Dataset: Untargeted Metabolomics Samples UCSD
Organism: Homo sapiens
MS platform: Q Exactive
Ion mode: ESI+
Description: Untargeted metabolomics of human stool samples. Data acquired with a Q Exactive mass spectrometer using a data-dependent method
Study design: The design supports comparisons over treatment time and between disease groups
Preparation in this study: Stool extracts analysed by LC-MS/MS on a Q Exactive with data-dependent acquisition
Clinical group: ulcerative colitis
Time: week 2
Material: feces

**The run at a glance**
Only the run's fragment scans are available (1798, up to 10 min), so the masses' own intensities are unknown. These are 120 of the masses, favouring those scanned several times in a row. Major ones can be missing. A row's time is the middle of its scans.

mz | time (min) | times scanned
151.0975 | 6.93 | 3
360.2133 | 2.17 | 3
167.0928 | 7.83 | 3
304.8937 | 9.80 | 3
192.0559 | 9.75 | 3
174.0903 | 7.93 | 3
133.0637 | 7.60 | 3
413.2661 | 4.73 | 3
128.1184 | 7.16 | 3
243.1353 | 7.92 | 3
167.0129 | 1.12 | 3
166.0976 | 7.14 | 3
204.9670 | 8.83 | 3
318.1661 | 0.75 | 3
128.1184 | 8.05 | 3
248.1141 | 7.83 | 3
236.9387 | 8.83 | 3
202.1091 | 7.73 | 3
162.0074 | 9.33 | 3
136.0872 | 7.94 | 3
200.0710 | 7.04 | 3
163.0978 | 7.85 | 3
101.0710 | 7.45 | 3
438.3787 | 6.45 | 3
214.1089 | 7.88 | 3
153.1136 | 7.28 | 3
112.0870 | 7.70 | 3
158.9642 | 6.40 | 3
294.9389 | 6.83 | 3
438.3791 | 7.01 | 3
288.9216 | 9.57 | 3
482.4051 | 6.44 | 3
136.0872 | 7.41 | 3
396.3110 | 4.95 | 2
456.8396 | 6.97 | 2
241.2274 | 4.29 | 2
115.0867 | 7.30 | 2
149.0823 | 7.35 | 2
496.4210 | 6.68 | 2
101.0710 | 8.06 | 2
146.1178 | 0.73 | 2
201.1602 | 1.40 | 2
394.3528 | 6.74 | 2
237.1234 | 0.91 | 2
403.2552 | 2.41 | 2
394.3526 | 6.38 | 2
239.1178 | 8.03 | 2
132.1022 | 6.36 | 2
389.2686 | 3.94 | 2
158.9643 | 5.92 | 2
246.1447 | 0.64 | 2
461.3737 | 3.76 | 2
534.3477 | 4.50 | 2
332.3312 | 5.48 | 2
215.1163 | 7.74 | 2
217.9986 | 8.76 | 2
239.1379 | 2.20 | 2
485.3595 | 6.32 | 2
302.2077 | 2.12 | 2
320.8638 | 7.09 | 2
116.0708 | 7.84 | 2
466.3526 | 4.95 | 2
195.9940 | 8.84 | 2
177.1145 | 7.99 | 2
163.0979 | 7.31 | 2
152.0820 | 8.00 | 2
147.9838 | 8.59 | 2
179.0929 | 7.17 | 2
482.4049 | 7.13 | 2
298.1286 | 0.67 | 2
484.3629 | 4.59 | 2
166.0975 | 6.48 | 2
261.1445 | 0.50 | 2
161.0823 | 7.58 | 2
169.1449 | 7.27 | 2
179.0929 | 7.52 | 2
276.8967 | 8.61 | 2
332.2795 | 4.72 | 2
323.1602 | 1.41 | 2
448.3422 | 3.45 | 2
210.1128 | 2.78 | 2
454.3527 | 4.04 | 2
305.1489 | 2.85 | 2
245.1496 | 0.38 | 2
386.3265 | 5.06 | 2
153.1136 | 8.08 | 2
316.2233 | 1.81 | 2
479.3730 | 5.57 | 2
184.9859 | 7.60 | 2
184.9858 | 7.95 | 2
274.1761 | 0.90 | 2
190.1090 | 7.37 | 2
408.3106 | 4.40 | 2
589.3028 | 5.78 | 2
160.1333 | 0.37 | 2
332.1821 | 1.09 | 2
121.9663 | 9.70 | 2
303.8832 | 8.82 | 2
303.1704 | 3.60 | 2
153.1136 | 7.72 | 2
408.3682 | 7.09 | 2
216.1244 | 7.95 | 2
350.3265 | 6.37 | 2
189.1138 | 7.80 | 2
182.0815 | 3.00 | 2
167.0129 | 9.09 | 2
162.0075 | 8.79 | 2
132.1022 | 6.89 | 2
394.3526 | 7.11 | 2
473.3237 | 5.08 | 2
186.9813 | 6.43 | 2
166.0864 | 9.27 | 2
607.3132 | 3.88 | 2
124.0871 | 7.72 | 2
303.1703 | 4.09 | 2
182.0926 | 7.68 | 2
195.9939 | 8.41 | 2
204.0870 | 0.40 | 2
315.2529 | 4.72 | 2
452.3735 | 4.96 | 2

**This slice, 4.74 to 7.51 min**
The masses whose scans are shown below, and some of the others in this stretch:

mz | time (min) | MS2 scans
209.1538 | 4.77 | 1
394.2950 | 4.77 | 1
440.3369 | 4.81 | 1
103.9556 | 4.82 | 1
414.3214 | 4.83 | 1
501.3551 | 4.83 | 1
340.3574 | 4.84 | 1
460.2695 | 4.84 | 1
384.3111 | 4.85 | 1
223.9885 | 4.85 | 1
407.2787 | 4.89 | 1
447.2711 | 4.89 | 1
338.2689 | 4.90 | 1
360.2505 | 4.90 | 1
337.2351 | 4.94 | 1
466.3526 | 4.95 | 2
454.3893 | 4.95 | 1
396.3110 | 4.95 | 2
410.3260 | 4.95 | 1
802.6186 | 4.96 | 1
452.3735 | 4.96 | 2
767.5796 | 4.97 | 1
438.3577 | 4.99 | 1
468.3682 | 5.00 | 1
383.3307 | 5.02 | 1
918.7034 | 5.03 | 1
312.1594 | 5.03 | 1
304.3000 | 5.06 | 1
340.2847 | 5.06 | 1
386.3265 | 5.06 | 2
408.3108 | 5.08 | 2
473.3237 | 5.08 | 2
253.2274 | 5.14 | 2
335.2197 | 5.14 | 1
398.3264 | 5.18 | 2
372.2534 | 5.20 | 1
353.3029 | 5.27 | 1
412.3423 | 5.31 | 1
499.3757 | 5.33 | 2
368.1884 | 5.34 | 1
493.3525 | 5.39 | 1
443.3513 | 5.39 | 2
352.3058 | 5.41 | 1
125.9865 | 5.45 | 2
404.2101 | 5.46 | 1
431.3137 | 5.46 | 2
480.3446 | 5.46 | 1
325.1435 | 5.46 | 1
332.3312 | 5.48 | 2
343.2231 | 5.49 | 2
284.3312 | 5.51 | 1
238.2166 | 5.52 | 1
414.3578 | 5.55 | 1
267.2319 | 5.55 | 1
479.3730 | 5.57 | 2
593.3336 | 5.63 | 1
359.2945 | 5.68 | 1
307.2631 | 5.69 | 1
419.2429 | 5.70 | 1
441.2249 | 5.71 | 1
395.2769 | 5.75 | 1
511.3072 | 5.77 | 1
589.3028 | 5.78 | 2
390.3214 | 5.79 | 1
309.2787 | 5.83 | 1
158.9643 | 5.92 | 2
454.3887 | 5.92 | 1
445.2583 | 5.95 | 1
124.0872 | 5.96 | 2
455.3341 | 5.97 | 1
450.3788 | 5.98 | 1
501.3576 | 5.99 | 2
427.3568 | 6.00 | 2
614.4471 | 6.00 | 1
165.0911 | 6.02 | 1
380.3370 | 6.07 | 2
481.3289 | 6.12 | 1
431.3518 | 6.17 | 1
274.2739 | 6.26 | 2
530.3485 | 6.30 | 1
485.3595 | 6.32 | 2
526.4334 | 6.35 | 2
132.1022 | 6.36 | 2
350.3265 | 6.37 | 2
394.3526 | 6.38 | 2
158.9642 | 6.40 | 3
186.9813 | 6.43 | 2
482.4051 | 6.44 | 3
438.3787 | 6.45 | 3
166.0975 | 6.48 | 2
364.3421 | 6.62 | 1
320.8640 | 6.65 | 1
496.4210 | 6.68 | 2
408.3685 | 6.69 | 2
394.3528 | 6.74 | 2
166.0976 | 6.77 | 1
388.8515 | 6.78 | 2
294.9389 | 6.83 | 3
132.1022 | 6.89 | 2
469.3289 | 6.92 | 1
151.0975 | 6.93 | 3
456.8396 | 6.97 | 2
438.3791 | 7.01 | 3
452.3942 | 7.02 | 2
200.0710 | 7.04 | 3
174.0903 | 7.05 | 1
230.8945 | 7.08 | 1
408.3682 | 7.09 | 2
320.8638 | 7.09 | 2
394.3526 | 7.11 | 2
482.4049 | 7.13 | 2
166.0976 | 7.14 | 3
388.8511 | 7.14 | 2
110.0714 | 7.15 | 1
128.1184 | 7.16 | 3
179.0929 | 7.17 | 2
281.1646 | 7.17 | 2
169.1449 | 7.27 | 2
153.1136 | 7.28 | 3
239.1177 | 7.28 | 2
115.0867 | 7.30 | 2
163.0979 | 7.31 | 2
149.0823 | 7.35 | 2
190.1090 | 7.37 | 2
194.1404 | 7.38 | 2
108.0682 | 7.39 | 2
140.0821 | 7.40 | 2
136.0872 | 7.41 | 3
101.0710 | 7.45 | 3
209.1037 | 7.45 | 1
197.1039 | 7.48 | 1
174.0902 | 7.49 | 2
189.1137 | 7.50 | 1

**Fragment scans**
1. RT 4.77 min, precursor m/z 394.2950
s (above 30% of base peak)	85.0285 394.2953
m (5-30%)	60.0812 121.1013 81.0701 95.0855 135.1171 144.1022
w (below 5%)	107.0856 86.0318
The ion is C23H40NO4+. Confidence 1.00. Likely class: Fatty Acyls.
Peak assignments:
m/z 60.0812 C3H10N+
m/z 81.0701 C6H9+
m/z 85.0285 C4H5O2+
m/z 95.0855 C7H11+
m/z 107.0856 C8H11+
m/z 121.1013 C9H13+
m/z 135.1171 C10H15+
m/z 144.1022 C7H14NO2+
m/z 394.2953 C23H40NO4+ (precursor)

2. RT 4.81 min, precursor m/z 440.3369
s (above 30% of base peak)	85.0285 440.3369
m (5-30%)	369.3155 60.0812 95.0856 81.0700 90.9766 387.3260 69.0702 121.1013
acylcarnitine; CAR 18:2;O; C25H45NO5; [M+H]+.
Peak assignments:
m/z 60.0812 C3H10N+
m/z 69.0702 C5H9+
m/z 81.0700 C6H9+
m/z 85.0285 C4H5O2+
m/z 95.0856 C7H11+
m/z 121.1013 C9H13+
m/z 440.3369 C25H46NO5+ (precursor)

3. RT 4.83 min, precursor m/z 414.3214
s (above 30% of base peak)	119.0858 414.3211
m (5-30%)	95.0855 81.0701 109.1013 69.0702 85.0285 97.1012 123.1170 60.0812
The ion is C23H44NO5+. Confidence 1.00.
Peak assignments:
m/z 60.0812 C3H10N+
m/z 69.0702 C5H9+
m/z 81.0701 C6H9+
m/z 85.0285 C4H5O2+
m/z 95.0855 C7H11+
m/z 97.1012 C7H13+
m/z 109.1013 C8H13+
m/z 119.0858 C9H11+
m/z 123.1170 C9H15+
m/z 414.3211 C23H44NO5+ (precursor)

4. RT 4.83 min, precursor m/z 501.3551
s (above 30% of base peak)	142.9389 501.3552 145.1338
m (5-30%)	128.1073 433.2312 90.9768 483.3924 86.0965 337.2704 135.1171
Best ion formula, uncertain: C29H50NaO5+. This ion alone may not settle the call. Much of the strong signal is not assigned to this ion.

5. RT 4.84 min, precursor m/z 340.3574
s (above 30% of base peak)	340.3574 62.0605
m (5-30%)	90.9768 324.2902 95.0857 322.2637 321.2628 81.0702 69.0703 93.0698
Best ion formula, uncertain: C22H46NO+. Confidence 0.57.
Peak assignments:
m/z 62.0605 C2H8NO+
m/z 69.0703 C5H9+
m/z 81.0702 C6H9+
m/z 93.0698 C7H9+
m/z 95.0857 C7H11+
m/z 340.3574 C22H46NO+ (precursor)

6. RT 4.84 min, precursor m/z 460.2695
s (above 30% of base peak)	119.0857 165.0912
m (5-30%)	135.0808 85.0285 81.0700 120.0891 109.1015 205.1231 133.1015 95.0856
Ranked ion formulas (unconfirmed): C26H38NO6+ 0.88. Under C26H38NO6+: peaks explained: 205.1231 C13H17O2+, 165.0912 C10H13O2+, 135.0808 C9H11O+, 133.1015 C10H13+, 119.0857 C9H11+, 109.1015 C8H13+, 95.0856 C7H11+, 85.0285 C4H5O2+, 81.0700 C6H9+. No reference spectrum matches.

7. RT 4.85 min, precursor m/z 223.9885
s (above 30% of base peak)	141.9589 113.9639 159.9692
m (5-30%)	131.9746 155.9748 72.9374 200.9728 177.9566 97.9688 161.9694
Reads as inorganic or metal-containing ion. Confidence 0.80.

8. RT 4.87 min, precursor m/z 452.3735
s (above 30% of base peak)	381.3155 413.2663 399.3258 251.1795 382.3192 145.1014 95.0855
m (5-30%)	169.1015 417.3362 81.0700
Ion C27H50NO4+, likely [M+NH4]+ of C27H46O4; structure open. Confidence 0.88. Likely class: Steroids and steroid derivatives.
Peak assignments:
m/z 81.0700 C6H9+
m/z 95.0855 C7H11+
m/z 145.1014 C11H13+
m/z 169.1015 C13H13+
m/z 381.3155 C27H41O+
m/z 399.3258 C27H43O2+ loss of 2 H2O + NH3
m/z 417.3362 C27H45O3+ loss of H2O + NH3
Ranked candidates for C27H46O4 [M+NH4]+:
CC(CO)CCCC(C)C1CCC2C3C(O)C=C4CC(O)CCC4(C)C3CC(O)C12C (8%)
5-Cholestene-3beta,7alpha,12alpha,25-tetrol, CC(CCCC(C)(C)O)C1CCC2C3C(O)C=C4CC(O)CCC4(C)C3CC(O)C12C (5%)
other (87%)

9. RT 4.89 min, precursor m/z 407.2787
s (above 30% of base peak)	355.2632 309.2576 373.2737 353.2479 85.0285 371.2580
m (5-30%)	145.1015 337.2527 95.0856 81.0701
Best ion formula, uncertain: C24H39O5+. Confidence 0.68.
Peak assignments:
m/z 81.0701 C6H9+
m/z 85.0285 C4H5O2+
m/z 95.0856 C7H11+
m/z 145.1015 C11H13+
m/z 309.2576 C23H33+
m/z 353.2479 C24H33O2+ loss of 3 H2O
m/z 371.2580 C24H35O3+ loss of 2 H2O
Ranked candidates for C24H38O5 [M+H]+:
CC(CCC(=O)OO)C1CCC2C3CCC4CC(O)CCC4(C)C3CC(=O)C12C (in silico) (12%)
other (88%)

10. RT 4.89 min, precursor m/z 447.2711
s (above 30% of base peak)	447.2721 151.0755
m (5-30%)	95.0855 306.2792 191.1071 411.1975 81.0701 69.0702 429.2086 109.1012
Small ions: 109.1012 C8H13+, 95.0855 C7H11+, 81.0701 C6H9+, 69.0702 C5H9+. No formula scored well. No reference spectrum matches.

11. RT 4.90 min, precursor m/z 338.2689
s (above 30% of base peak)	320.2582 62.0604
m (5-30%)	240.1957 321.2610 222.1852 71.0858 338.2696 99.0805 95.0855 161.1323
Likely the lipid NAE 18:3;O (C20H35NO3, [M+H]+). Confidence 0.81.
Peak assignments:
m/z 62.0604 C2H8NO+
m/z 71.0858 C5H11+
m/z 95.0855 C7H11+
m/z 99.0805 C6H11O+
m/z 161.1323 C12H17+
m/z 222.1852 C14H24NO+
m/z 240.1957 C14H26NO2+ loss of C6H10O
m/z 320.2582 C20H34NO2+ loss of H2O
m/z 338.2696 C20H36NO3+ (precursor)

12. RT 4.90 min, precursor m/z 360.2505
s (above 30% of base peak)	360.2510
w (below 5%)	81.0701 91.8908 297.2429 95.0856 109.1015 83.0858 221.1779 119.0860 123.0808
Comes out with scan 11, and together they fit one molecule, C20H35NO3, as [M+H]+ there and [M+Na]+ here. That would make the ion C20H35NNaO3+.
Peak assignments:
m/z 81.0701 C6H9+
m/z 83.0858 C6H11+
m/z 95.0856 C7H11+
m/z 109.1015 C8H13+
m/z 119.0860 C9H11+
m/z 123.0808 C8H11O+
m/z 221.1779 C14H23NO+•
m/z 297.2429 C18H33O3+ loss of C2H2NNa
m/z 360.2510 C20H35NNaO3+ (precursor)

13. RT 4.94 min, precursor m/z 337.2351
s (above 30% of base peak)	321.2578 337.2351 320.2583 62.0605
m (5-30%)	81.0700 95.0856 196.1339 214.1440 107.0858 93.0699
Best ion formula, uncertain: C18H34NaO4+. This ion alone may not settle the call.

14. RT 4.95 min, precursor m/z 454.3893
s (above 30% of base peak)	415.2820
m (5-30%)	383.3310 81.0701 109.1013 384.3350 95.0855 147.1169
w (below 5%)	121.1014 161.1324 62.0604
Ion C27H52NO4+, likely [M+NH4]+ of C27H48O4; structure open. Much of the strong signal is not assigned to this ion.

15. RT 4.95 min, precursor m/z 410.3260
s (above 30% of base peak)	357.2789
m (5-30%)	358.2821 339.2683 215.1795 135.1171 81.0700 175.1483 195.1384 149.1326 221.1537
Deoxycholic acid, C24H40O4, [M+NH4]+, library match (level 2). SMILES CC(CCC(=O)O)C1CCC2C3CCC4CC(O)CCC4(C)C3CC(O)C12C Ambiguous: ChenoDeoxyCholic acid (CC(CCC(=O)O)C1CCC2C3C(O)CC4CC(O)CCC4(C)C3CCC12C) fits too. (Steroids and steroid derivatives).
Peak assignments:
m/z 81.0700 C6H9+
m/z 135.1171 C10H15+
m/z 149.1326 C11H17+
m/z 175.1483 C13H19+
m/z 195.1384 C12H19O2+
m/z 215.1795 C16H23+
m/z 221.1537 C14H21O2+
m/z 339.2683 C24H35O+
m/z 357.2789 C24H37O2+ loss of 2 H2O + NH3

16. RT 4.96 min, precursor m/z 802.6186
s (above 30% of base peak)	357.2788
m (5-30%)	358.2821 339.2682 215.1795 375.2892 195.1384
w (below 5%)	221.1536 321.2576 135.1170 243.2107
Comes out with scan 15, and together they fit one molecule, C24H40O4, as [M+NH4]+ there and [2M+NH4]+ here. The ion is then C48H84NO8+.
Peak assignments:
m/z 135.1170 C10H15+
m/z 195.1384 C12H19O2+
m/z 215.1795 C16H23+
m/z 221.1536 C14H21O2+
m/z 243.2107 C18H27+
m/z 321.2576 C24H33+
m/z 339.2682 C24H35O+
m/z 357.2788 C24H37O2+
m/z 375.2892 C24H39O3+

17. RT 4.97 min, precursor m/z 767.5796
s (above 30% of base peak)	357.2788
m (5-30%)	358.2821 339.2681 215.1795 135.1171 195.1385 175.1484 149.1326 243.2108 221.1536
[M+H]+ of C48H78O7; a weak lead is CC(CCC(=O)OC1CCC2(C)C(CCC3C2CC(O)C2(C)C(C(C)CCC(=O)O)CCC32)C1)C1CCC2C3CCC4CC(O)CCC4(C)C3CC(O)C12C or something close to it. Confidence 0.51. Likely class: Steroids and steroid derivatives.
Peak assignments:
m/z 135.1171 C10H15+
m/z 149.1326 C11H17+
m/z 175.1484 C13H19+
m/z 195.1385 C12H19O2+
m/z 215.1795 C16H23+
m/z 221.1536 C14H21O2+
m/z 243.2108 C18H27+
m/z 339.2681 C24H35O+
m/z 357.2788 C24H37O2+

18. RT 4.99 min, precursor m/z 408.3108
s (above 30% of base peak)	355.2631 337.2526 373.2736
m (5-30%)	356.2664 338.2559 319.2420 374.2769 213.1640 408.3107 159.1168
[M+NH4]+ of C24H38O4; a weak lead is 7alpha-hydroxy-3-oxo-5beta-cholan-24-oate, CC(CCC(=O)O)C1CCC2C3C(O)CC4CC(=O)CCC4(C)C3CCC12C or something close to it. Confidence 0.69. Likely class: Steroids and steroid derivatives.
Peak assignments:
m/z 159.1168 C12H15+
m/z 213.1640 C16H21+
m/z 319.2420 C24H31+
m/z 337.2526 C24H33O+
m/z 355.2631 C24H35O2+ loss of 2 H2O + NH3
m/z 373.2736 C24H37O3+ loss of H2O + NH3
m/z 408.3107 C24H42NO4+ (precursor)
Ranked candidates for C24H38O4 [M+NH4]+:
7alpha-hydroxy-3-oxo-5beta-cholan-24-oate, CC(CCC(=O)O)C1CCC2C3C(O)CC4CC(=O)CCC4(C)C3CCC12C (41%)
12alpha-hydroxy-3-oxo-5beta-cholan-24-oate, CC(CCC(=O)O)C1CCC2C3CCC4CC(=O)CCC4(C)C3CC(O)C12C (24%)
3beta-Hydroxy-11-oxo-5beta-cholan-24-oic Acid, CC(CCC(=O)O)C1CCC2C3CCC4CC(O)CCC4(C)C3C(=O)CC12C (6%)
CC(CCC(=O)O)C1CCC2C3CC(=O)C4CC(O)CCC4(C)C3CCC12C (5%)
other (24%)

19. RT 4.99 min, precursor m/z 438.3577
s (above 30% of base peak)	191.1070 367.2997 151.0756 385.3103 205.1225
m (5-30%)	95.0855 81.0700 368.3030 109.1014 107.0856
Best ion formula, uncertain: C26H48NO4+. Confidence 0.68.
Peak assignments:
m/z 81.0700 C6H9+
m/z 95.0855 C7H11+
m/z 107.0856 C8H11+
m/z 109.1014 C8H13+
m/z 151.0756 C9H11O2+
m/z 191.1070 C12H15O2+
m/z 205.1225 C13H17O2+
m/z 367.2997 C26H39O+
m/z 385.3103 C26H41O2+ loss of 2 H2O + NH3

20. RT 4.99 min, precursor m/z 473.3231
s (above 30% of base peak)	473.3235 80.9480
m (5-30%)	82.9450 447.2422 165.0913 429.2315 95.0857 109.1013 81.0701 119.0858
Ion C27H46NaO5+, likely [M+Na]+ of C27H46O5; structure open. This scan alone may not settle the call. Confidence 0.77.
Peak assignments:
m/z 81.0701 C6H9+
m/z 95.0857 C7H11+
m/z 109.1013 C8H13+
m/z 119.0858 C9H11+
m/z 165.0913 C10H13O2+
m/z 473.3235 C27H46NaO5+ (precursor)

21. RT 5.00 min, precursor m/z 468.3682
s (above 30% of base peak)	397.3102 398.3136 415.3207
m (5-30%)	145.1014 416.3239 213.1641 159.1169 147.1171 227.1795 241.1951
trihydroxycholestanoic acid, C27H46O5, [M+NH4]+, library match (level 2). SMILES CC(CCCC(C)C1CCC2C3C(O)CC4CC(O)CCC4(C)C3CC(O)C12C)C(=O)O. Belongs to Lipids and lipid-like molecules / Steroids and steroid derivatives.
Peak assignments:
m/z 145.1014 C11H13+
m/z 147.1171 C11H15+
m/z 159.1169 C12H15+
m/z 213.1641 C16H21+
m/z 227.1795 C17H23+
m/z 241.1951 C18H25+
m/z 397.3102 C27H41O2+
m/z 415.3207 C27H43O3+ loss of 2 H2O + NH3

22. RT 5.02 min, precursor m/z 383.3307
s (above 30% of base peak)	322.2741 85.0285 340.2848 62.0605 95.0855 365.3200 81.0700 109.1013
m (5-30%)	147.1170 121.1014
The ion is C27H43O+. Confidence 0.98. Likely class: Steroids and steroid derivatives.
Peak assignments:
m/z 81.0700 C6H9+
m/z 95.0855 C7H11+
m/z 109.1013 C8H13+
m/z 121.1014 C9H13+
m/z 147.1170 C11H15+
m/z 365.3200 C27H41+ loss of H2O
Ranked candidates:
7-dehydrodesmosterol, CC(C)=CCCC(C)C1CCC2C3=CC=C4CC(O)CCC4(C)C3CCC21C as [M+H]+ (25%)
zymosterone, CC(C)=CCCC(C)C1CCC2C3=C(CCC21C)C1(C)CCC(=O)CC1CC3 as [M+H]+ (8%)
alfacalcidol, C=C1C(=CC=C2CCCC3(C)C2CCC3C(C)CCCC(C)C)CC(O)CC1O as [M+H-H2O]+ (7%)
other (60%)

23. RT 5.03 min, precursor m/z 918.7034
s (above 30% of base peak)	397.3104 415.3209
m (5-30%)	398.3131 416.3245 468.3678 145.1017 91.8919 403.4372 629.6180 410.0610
Elutes with scan 21, and together they fit one molecule, C27H46O5, as [M+NH4]+ there and [2M+NH4]+ here. So this ion is probably C54H96NO10+.
Peak assignments:
m/z 145.1017 C11H13+
m/z 397.3104 C27H41O2+
m/z 415.3209 C27H43O3+
m/z 468.3678 C27H50NO5+

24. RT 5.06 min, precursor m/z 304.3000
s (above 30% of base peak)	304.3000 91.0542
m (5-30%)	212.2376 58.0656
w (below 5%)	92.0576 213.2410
The ion is C21H38N+. Confidence 1.00. Likely class: Benzene and substituted derivatives.
Peak assignments:
m/z 58.0656 C3H8N+
m/z 91.0542 C7H7+
m/z 212.2376 C14H30N+ loss of C7H8
m/z 304.3000 C21H38N+ (precursor)

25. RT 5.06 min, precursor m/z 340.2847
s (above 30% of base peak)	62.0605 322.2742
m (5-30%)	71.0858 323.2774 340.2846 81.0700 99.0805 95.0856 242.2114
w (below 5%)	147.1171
The ion is C20H38NO3+. Confidence 1.00. Likely class: Organonitrogen compounds.
Peak assignments:
m/z 62.0605 C2H8NO+
m/z 71.0858 C5H11+
m/z 81.0700 C6H9+
m/z 95.0856 C7H11+
m/z 99.0805 C6H11O+
m/z 147.1171 C11H15+
m/z 242.2114 C14H28NO2+ loss of C6H10O
m/z 322.2742 C20H36NO2+ loss of H2O
m/z 340.2846 C20H38NO3+ (precursor)

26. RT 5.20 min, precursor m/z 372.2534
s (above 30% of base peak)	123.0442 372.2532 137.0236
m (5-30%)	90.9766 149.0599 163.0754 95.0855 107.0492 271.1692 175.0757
Ion C23H34NO3+, likely [M+H]+ of C23H33NO3; structure open. Confidence 0.98. Likely class: Phenols.
Peak assignments:
m/z 95.0855 C7H11+
m/z 107.0492 C7H7O+
m/z 123.0442 C7H7O2+
m/z 137.0236 C7H5O3+
m/z 149.0599 C9H9O2+
m/z 163.0754 C10H11O2+
m/z 175.0757 C11H11O2+
m/z 271.1692 C18H23O2+
m/z 372.2532 C23H34NO3+ (precursor)
Ranked candidates for C23H33NO3 [M+H]+:
CC(C)CNC(=O)C=CC=CCCCCCCC=Cc1ccc(O)c(O)c1 (in silico) (18%)
CC(C)CNC(=O)C=CCCCCCCCC=Cc1ccc2c(c1)OCO2 (3%)
other (79%)

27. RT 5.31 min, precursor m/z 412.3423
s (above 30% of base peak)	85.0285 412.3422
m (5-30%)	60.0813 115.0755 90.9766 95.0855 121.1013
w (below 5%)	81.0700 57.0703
The ion is C24H46NO4+. Confidence 1.00. Likely class: Fatty Acyls.
Peak assignments:
m/z 57.0703 C4H9+
m/z 60.0813 C3H10N+
m/z 81.0700 C6H9+
m/z 85.0285 C4H5O2+
m/z 95.0855 C7H11+
m/z 115.0755 C6H11O2+
m/z 121.1013 C9H13+
m/z 412.3422 C24H46NO4+ (precursor)

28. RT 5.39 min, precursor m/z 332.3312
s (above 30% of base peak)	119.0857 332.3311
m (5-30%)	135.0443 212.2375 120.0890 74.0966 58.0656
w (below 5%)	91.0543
The ion is C23H42N+. Confidence 1.00. Likely class: Benzene and substituted derivatives.
Peak assignments:
m/z 58.0656 C3H8N+
m/z 74.0966 C4H12N+
m/z 91.0543 C7H7+
m/z 119.0857 C9H11+
m/z 212.2375 C14H30N+
m/z 332.3311 C23H42N+ (precursor)

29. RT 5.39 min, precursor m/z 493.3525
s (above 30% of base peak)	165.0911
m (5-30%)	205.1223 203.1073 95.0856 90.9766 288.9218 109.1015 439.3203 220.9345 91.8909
Ion C29H49O6+, likely [M+H]+ of C29H48O6; structure open. Confidence 0.94. Likely class: Prenol lipids.
Peak assignments:
m/z 95.0856 C7H11+
m/z 109.1015 C8H13+
m/z 165.0911 C10H13O2+
m/z 203.1073 C13H15O2+
m/z 205.1223 C13H17O2+
m/z 439.3203 C29H43O3+ loss of 3 H2O

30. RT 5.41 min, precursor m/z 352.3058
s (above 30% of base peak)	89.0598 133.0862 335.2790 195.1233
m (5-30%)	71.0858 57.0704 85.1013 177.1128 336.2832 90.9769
Ion C18H42NO5+, likely [M+NH4]+ of C18H38O5; structure open. Confidence 0.94. Likely class: Organooxygen compounds.
Peak assignments:
m/z 57.0704 C4H9+
m/z 71.0858 C5H11+
m/z 85.1013 C6H13+
m/z 195.1233 C8H19O5+
m/z 335.2790 C18H39O5+ loss of NH3
Ranked candidates for C18H38O5 [M+NH4]+:
2-[2-[2-(2-decoxyethoxy)ethoxy]ethoxy]ethanol, CCCCCCCCCCOCCOCCOCCOCCO (37%)
2-[2-[2-[2-(8-methylnonoxy)ethoxy]ethoxy]ethoxy]ethanol, CC(C)CCCCCCCOCCOCCOCCOCCO (5%)
other (58%)

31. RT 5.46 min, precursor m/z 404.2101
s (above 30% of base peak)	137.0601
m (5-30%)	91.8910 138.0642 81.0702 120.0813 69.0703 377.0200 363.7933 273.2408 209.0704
Small ions: 137.0601 C8H9O2+, 120.0813 C8H10N+, 81.0702 C6H9+, 69.0703 C5H9+. No formula scored well. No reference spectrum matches.

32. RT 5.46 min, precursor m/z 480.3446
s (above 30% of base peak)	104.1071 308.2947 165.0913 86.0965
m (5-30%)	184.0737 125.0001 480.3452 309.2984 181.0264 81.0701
Ion C24H51NO6P+, likely [M+H]+ of C24H50NO6P; structure open. Confidence 0.94. Likely class: Glycerophospholipids.
Peak assignments:
m/z 81.0701 C6H9+
m/z 86.0965 C5H12N+
m/z 104.1071 C5H14NO+
m/z 125.0001 C2H6O4P+
m/z 165.0913 C10H13O2+
m/z 181.0264 C5H10O5P+
m/z 184.0737 C5H15NO4P+
m/z 308.2947 C20H38NO+
m/z 480.3452 C24H51NO6P+ (precursor)

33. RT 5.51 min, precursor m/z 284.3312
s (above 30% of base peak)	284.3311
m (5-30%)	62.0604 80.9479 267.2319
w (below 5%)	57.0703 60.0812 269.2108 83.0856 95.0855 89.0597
Best ion formula, uncertain: C19H42N+. This spectrum alone may not be enough to confirm it.

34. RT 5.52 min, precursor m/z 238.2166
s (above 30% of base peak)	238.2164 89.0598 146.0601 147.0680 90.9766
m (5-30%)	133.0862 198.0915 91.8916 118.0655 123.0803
Small ions: 123.0803 C8H11O+. No formula scored well. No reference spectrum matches.

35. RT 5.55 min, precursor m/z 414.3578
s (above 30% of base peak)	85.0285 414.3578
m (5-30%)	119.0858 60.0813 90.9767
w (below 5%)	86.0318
Lipid: CAR 17:0 (C24H47NO4, [M+H]+).
Peak assignments:
m/z 60.0813 C3H10N+
m/z 85.0285 C4H5O2+
m/z 119.0858 C9H11+
m/z 414.3578 C24H48NO4+ (precursor)

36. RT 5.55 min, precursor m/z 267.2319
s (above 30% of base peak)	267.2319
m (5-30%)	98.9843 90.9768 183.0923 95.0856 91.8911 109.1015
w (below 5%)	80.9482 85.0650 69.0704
Best ion formula, uncertain: C17H31O2+.

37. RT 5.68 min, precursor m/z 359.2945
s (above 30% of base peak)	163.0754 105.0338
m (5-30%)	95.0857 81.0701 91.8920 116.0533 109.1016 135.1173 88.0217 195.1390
The ion is C24H39O2+. Confidence 0.98.
Peak assignments:
m/z 81.0701 C6H9+
m/z 95.0857 C7H11+
m/z 105.0338 C7H5O+
m/z 109.1016 C8H13+
m/z 135.1173 C10H15+
m/z 163.0754 C10H11O2+
m/z 195.1390 C12H19O2+
Ranked candidates for C24H38O2 [M+H]+:
1-Phenyloctadecane-1,3-dione, CCCCCCCCCCCCCCCC(=O)CC(=O)c1ccccc1 (45%)
[(E)-heptadec-1-enyl] benzoate, CCCCCCCCCCCCCCCC=COC(=O)c1ccccc1 (4%)
other (51%)

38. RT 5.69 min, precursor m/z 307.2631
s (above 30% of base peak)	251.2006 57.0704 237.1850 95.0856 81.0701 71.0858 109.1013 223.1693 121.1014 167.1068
The ion is C20H35O2+. Confidence 1.00.
Peak assignments:
m/z 57.0704 C4H9+
m/z 71.0858 C5H11+
m/z 81.0701 C6H9+
m/z 95.0856 C7H11+
m/z 109.1013 C8H13+
m/z 121.1014 C9H13+
m/z 167.1068 C10H15O2+
m/z 223.1693 C14H23O2+ loss of C6H12
m/z 237.1850 C15H25O2+ loss of C5H10
m/z 251.2006 C16H27O2+ loss of C4H8

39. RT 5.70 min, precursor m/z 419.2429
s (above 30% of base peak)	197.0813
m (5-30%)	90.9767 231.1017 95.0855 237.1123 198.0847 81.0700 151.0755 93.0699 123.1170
The ion is C24H35O6+. Confidence 0.99. Likely class: Prenol lipids.
Peak assignments:
m/z 81.0700 C6H9+
m/z 93.0699 C7H9+
m/z 95.0855 C7H11+
m/z 123.1170 C9H15+
m/z 151.0755 C9H11O2+
m/z 197.0813 C10H13O4+
m/z 231.1017 C14H15O3+
m/z 237.1123 C13H17O4+

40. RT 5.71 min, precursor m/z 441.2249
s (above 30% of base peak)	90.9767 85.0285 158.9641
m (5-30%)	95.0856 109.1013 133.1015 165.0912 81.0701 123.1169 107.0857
The ion is C24H34NaO6+. Confidence 0.97. Likely class: Prenol lipids. This ion alone may not settle the call.
Peak assignments:
m/z 81.0701 C6H9+
m/z 85.0285 C4H5O2+
m/z 95.0856 C7H11+
m/z 107.0857 C8H11+
m/z 109.1013 C8H13+
m/z 123.1169 C9H15+
m/z 133.1015 C10H13+
m/z 165.0912 C10H13O2+

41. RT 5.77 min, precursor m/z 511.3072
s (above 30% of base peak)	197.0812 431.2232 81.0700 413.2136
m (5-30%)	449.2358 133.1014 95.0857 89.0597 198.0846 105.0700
Small ions: 133.1014 C10H13+, 105.0700 C8H9+, 95.0857 C7H11+, 89.0597 C4H9O2+, 81.0700 C6H9+. Possible markers: 89.0597 (polyethylene glycol unit). No formula scored well. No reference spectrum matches.

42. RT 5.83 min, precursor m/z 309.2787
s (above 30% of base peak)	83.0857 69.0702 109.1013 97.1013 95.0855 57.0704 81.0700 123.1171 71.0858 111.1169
The ion is C20H37O2+. Confidence 1.00. Likely class: Fatty Acyls.
Peak assignments:
m/z 57.0704 C4H9+
m/z 69.0702 C5H9+
m/z 71.0858 C5H11+
m/z 81.0700 C6H9+
m/z 83.0857 C6H11+
m/z 95.0855 C7H11+
m/z 97.1013 C7H13+
m/z 109.1013 C8H13+
m/z 111.1169 C8H15+
m/z 123.1171 C9H15+

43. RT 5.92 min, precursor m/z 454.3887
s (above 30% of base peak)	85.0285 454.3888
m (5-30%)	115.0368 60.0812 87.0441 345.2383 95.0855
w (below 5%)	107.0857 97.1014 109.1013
The ion is C27H52NO4+. Confidence 0.94.
Peak assignments:
m/z 60.0812 C3H10N+
m/z 85.0285 C4H5O2+
m/z 87.0441 C4H7O2+
m/z 95.0855 C7H11+
m/z 97.1014 C7H13+
m/z 107.0857 C8H11+
m/z 109.1013 C8H13+
m/z 454.3888 C27H52NO4+ (precursor)

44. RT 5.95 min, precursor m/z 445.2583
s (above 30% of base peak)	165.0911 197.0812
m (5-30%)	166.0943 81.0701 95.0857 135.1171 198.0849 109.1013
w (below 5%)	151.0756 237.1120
The ion is C26H37O6+. Confidence 0.98.
Peak assignments:
m/z 81.0701 C6H9+
m/z 95.0857 C7H11+
m/z 109.1013 C8H13+
m/z 135.1171 C10H15+
m/z 151.0756 C9H11O2+
m/z 165.0911 C10H13O2+
m/z 197.0812 C10H13O4+
m/z 237.1120 C13H17O4+

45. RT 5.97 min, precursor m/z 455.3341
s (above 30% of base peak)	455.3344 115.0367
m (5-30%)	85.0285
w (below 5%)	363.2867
Ion C24H48NaO6+, likely [M+Na]+ of C24H48O6; structure open. Confidence 0.94.
Peak assignments:
m/z 85.0285 C4H5O2+
m/z 115.0367 C3H8NaO3+
m/z 363.2867 C21H40NaO3+ loss of C3H8O3
m/z 455.3344 C24H48NaO6+ (precursor)

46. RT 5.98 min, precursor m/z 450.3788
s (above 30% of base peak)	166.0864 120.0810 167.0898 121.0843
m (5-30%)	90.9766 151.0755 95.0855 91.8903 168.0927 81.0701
Elutes with scan 45, and together they fit one molecule, C24H48O6, as [M+Na]+ there and [M+NH4]+ here. That would make the ion C24H52NO6+.
Peak assignments:
m/z 81.0701 C6H9+
m/z 95.0855 C7H11+
m/z 151.0755 C9H11O2+
m/z 166.0864 C9H12NO2+

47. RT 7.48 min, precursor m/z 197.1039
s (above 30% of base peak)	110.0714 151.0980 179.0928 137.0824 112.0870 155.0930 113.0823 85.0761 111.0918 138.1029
Best ion formula, uncertain: C8H13N4O2+. Confidence 0.72.
Peak assignments:
m/z 85.0761 C4H9N2+
m/z 110.0714 C5H8N3+ loss of C3H5NO2
m/z 111.0918 C6H11N2+ loss of C2H2N2O2
m/z 112.0870 C5H10N3+ loss of C3H3NO2
m/z 113.0823 C4H9N4+ loss of C4H4O2
m/z 137.0824 C6H9N4+ loss of C2H4O2
m/z 138.1029 C7H12N3+ loss of CHNO2
m/z 151.0980 C7H11N4+ loss of CH2O2
m/z 155.0930 C6H11N4O+ loss of C2H2O
m/z 179.0928 C8H11N4O+ loss of H2O

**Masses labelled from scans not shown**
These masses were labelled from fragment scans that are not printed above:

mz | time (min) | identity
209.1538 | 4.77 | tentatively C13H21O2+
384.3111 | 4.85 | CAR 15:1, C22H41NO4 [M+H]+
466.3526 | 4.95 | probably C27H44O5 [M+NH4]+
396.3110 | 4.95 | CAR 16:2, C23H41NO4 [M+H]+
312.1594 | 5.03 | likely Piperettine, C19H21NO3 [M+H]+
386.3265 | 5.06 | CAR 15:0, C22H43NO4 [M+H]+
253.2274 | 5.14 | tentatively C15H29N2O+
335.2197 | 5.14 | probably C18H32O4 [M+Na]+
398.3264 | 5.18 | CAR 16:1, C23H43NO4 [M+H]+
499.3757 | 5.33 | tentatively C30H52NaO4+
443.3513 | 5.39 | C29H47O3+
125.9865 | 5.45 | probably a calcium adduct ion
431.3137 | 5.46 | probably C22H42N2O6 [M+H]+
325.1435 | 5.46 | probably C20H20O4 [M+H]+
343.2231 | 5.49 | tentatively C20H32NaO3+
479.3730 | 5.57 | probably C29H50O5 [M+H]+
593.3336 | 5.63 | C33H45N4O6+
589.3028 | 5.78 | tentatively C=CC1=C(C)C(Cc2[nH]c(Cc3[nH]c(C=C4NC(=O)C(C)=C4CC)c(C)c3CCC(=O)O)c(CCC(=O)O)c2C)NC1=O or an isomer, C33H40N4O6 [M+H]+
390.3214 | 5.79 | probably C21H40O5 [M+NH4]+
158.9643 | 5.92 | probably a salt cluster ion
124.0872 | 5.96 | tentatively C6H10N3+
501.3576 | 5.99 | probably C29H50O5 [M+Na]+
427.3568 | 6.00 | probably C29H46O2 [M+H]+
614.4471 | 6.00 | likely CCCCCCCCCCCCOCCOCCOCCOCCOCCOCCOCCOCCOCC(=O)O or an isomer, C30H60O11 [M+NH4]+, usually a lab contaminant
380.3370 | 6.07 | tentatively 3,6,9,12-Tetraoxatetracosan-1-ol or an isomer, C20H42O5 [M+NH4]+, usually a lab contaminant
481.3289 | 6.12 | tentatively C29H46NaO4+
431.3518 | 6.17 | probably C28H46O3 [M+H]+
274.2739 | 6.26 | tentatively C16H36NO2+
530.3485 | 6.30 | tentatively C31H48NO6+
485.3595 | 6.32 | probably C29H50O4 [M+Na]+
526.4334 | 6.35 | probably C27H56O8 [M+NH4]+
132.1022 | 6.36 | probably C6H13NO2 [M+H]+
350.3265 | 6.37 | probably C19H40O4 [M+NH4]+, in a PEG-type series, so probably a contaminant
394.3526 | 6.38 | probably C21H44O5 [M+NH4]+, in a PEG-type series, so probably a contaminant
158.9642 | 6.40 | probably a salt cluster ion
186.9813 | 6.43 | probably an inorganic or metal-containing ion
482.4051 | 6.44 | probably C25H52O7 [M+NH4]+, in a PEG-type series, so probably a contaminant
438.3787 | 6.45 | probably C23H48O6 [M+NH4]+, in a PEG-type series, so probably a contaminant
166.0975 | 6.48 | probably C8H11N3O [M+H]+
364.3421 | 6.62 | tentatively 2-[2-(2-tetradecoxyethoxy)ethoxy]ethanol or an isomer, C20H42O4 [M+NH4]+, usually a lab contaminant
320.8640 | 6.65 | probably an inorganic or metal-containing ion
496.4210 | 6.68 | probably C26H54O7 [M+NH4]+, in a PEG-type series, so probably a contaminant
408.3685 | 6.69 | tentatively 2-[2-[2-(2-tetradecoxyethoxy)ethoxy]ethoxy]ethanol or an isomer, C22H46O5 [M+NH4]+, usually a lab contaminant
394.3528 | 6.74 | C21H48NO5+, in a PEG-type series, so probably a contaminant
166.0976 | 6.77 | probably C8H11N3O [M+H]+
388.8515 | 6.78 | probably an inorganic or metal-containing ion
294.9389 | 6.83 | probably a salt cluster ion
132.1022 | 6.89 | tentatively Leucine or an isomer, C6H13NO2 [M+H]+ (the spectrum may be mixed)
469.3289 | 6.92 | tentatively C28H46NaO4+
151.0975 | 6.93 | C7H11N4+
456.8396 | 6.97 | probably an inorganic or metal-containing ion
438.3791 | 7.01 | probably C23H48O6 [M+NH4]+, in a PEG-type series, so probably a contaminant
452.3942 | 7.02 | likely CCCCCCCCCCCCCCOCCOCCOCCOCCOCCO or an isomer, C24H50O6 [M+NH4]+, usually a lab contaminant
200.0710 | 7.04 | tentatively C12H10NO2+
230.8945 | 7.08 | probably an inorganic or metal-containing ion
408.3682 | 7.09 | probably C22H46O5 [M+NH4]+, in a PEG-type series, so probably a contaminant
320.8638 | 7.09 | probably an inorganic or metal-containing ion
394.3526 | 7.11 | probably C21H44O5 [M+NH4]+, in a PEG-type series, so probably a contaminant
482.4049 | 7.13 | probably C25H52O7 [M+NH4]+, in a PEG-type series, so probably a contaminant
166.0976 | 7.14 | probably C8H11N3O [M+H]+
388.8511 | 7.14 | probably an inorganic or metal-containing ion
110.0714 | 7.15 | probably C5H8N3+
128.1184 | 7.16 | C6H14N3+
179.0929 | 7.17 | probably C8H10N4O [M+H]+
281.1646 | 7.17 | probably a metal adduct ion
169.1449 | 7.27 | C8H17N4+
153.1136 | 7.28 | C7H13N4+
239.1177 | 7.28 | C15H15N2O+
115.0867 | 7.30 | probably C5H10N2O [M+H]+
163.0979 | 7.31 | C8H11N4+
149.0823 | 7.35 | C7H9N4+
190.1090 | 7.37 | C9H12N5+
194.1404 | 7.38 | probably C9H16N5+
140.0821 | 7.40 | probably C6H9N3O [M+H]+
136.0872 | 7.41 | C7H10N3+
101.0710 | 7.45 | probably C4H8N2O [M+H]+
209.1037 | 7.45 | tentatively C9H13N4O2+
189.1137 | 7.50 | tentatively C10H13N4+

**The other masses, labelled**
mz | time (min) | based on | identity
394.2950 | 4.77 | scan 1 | C23H40NO4+
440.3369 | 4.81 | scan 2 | CAR 18:2;O, C25H45NO5 [M+H]+
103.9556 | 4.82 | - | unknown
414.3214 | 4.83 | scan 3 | C23H44NO5+
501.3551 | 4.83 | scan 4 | tentatively C29H50NaO5+ (the spectrum may be mixed)
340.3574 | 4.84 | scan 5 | tentatively C22H46NO+
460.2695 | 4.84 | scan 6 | unknown
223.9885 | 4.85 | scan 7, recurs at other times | probably an inorganic or metal-containing ion (perhaps background, or a peak's tail)
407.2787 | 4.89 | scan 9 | tentatively C24H39O5+
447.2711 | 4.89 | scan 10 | unknown
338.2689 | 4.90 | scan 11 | likely NAE 18:3;O, C20H35NO3 [M+H]+
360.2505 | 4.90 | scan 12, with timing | probably [M+Na]+ of the molecule that gives 338.2689 (likely NAE 18:3;O)
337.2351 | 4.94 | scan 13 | tentatively C18H34NaO4+
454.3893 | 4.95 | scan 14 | probably C27H48O4 [M+NH4]+ (the spectrum may be mixed)
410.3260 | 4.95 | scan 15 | putatively Deoxycholic acid or an isomer, C24H40O4 [M+NH4]+
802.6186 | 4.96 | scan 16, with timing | probably [2M+NH4]+ of the molecule that gives 410.3260 (putatively Deoxycholic acid or an isomer)
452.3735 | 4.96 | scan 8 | probably C27H46O4 [M+NH4]+
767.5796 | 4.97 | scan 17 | tentatively CC(CCC(=O)OC1CCC2(C)C(CCC3C2CC(O)C2(C)C(C(C)CCC(=O)O)CCC32)C1)C1CCC2C3CCC4CC(O)CCC4(C)C3CC(O)C12C or an isomer, C48H78O7 [M+H]+
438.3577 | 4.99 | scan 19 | tentatively C26H48NO4+
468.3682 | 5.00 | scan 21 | putatively trihydroxycholestanoic acid, C27H46O5 [M+NH4]+
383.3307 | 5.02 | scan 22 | C27H43O+
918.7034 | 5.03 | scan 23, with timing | probably [2M+NH4]+ of the molecule that gives 468.3682 (putatively trihydroxycholestanoic acid)
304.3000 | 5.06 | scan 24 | C21H38N+
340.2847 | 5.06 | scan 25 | C20H38NO3+
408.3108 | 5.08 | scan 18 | tentatively 7alpha-hydroxy-3-oxo-5beta-cholan-24-oate or an isomer, C24H38O4 [M+NH4]+
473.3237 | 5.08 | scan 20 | probably C27H46O5 [M+Na]+
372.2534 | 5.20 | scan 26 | probably C23H33NO3 [M+H]+
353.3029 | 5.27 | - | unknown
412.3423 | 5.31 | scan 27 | C24H46NO4+
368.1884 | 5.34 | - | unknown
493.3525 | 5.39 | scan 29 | probably C29H48O6 [M+H]+
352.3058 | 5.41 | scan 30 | probably C18H38O5 [M+NH4]+
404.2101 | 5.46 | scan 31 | unknown
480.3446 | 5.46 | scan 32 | probably C24H50NO6P [M+H]+
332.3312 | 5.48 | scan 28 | C23H42N+
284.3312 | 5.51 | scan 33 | tentatively C19H42N+
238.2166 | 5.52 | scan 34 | unknown
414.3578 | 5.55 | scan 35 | CAR 17:0, C24H47NO4 [M+H]+
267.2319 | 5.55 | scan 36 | tentatively C17H31O2+
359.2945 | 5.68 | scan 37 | C24H39O2+
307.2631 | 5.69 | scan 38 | C20H35O2+
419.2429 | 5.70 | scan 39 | C24H35O6+
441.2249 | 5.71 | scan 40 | probably C24H34NaO6+
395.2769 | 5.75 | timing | probably [M+Na]+ of the molecule that gives 390.3214 (C21H40O5)
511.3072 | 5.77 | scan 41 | unknown
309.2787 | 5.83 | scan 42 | C20H37O2+
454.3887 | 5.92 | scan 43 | C27H52NO4+
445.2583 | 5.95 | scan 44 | C26H37O6+
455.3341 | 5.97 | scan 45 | probably C24H48O6 [M+Na]+
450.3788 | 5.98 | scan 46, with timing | probably [M+NH4]+ of the molecule that gives 455.3341 (C24H48O6)
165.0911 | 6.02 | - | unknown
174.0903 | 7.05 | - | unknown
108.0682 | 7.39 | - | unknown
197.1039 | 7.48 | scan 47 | tentatively C8H13N4O2+
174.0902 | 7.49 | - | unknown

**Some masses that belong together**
- At 4.90 min, 2 masses probably come from one molecule, likely NAE 18:3;O (C20H35NO3): 338.2689 [M+H]+ and 360.2505 [M+Na]+.
- At 4.95 min, 2 masses probably come from one molecule, putatively Deoxycholic acid or an isomer (C24H40O4): 410.3260 [M+NH4]+ and 802.6186 [2M+NH4]+.
- At 5.00 min, 2 masses probably come from one molecule, putatively trihydroxycholestanoic acid (C27H46O5): 468.3682 [M+NH4]+ and 918.7034 [2M+NH4]+.
- At 5.79 min, 2 masses probably come from one molecule, C21H40O5: 390.3214 [M+NH4]+ and 395.2769 [M+Na]+.
- At 5.97 min, 2 masses probably come from one molecule, C24H48O6: 455.3341 [M+Na]+ and 450.3788 [M+NH4]+.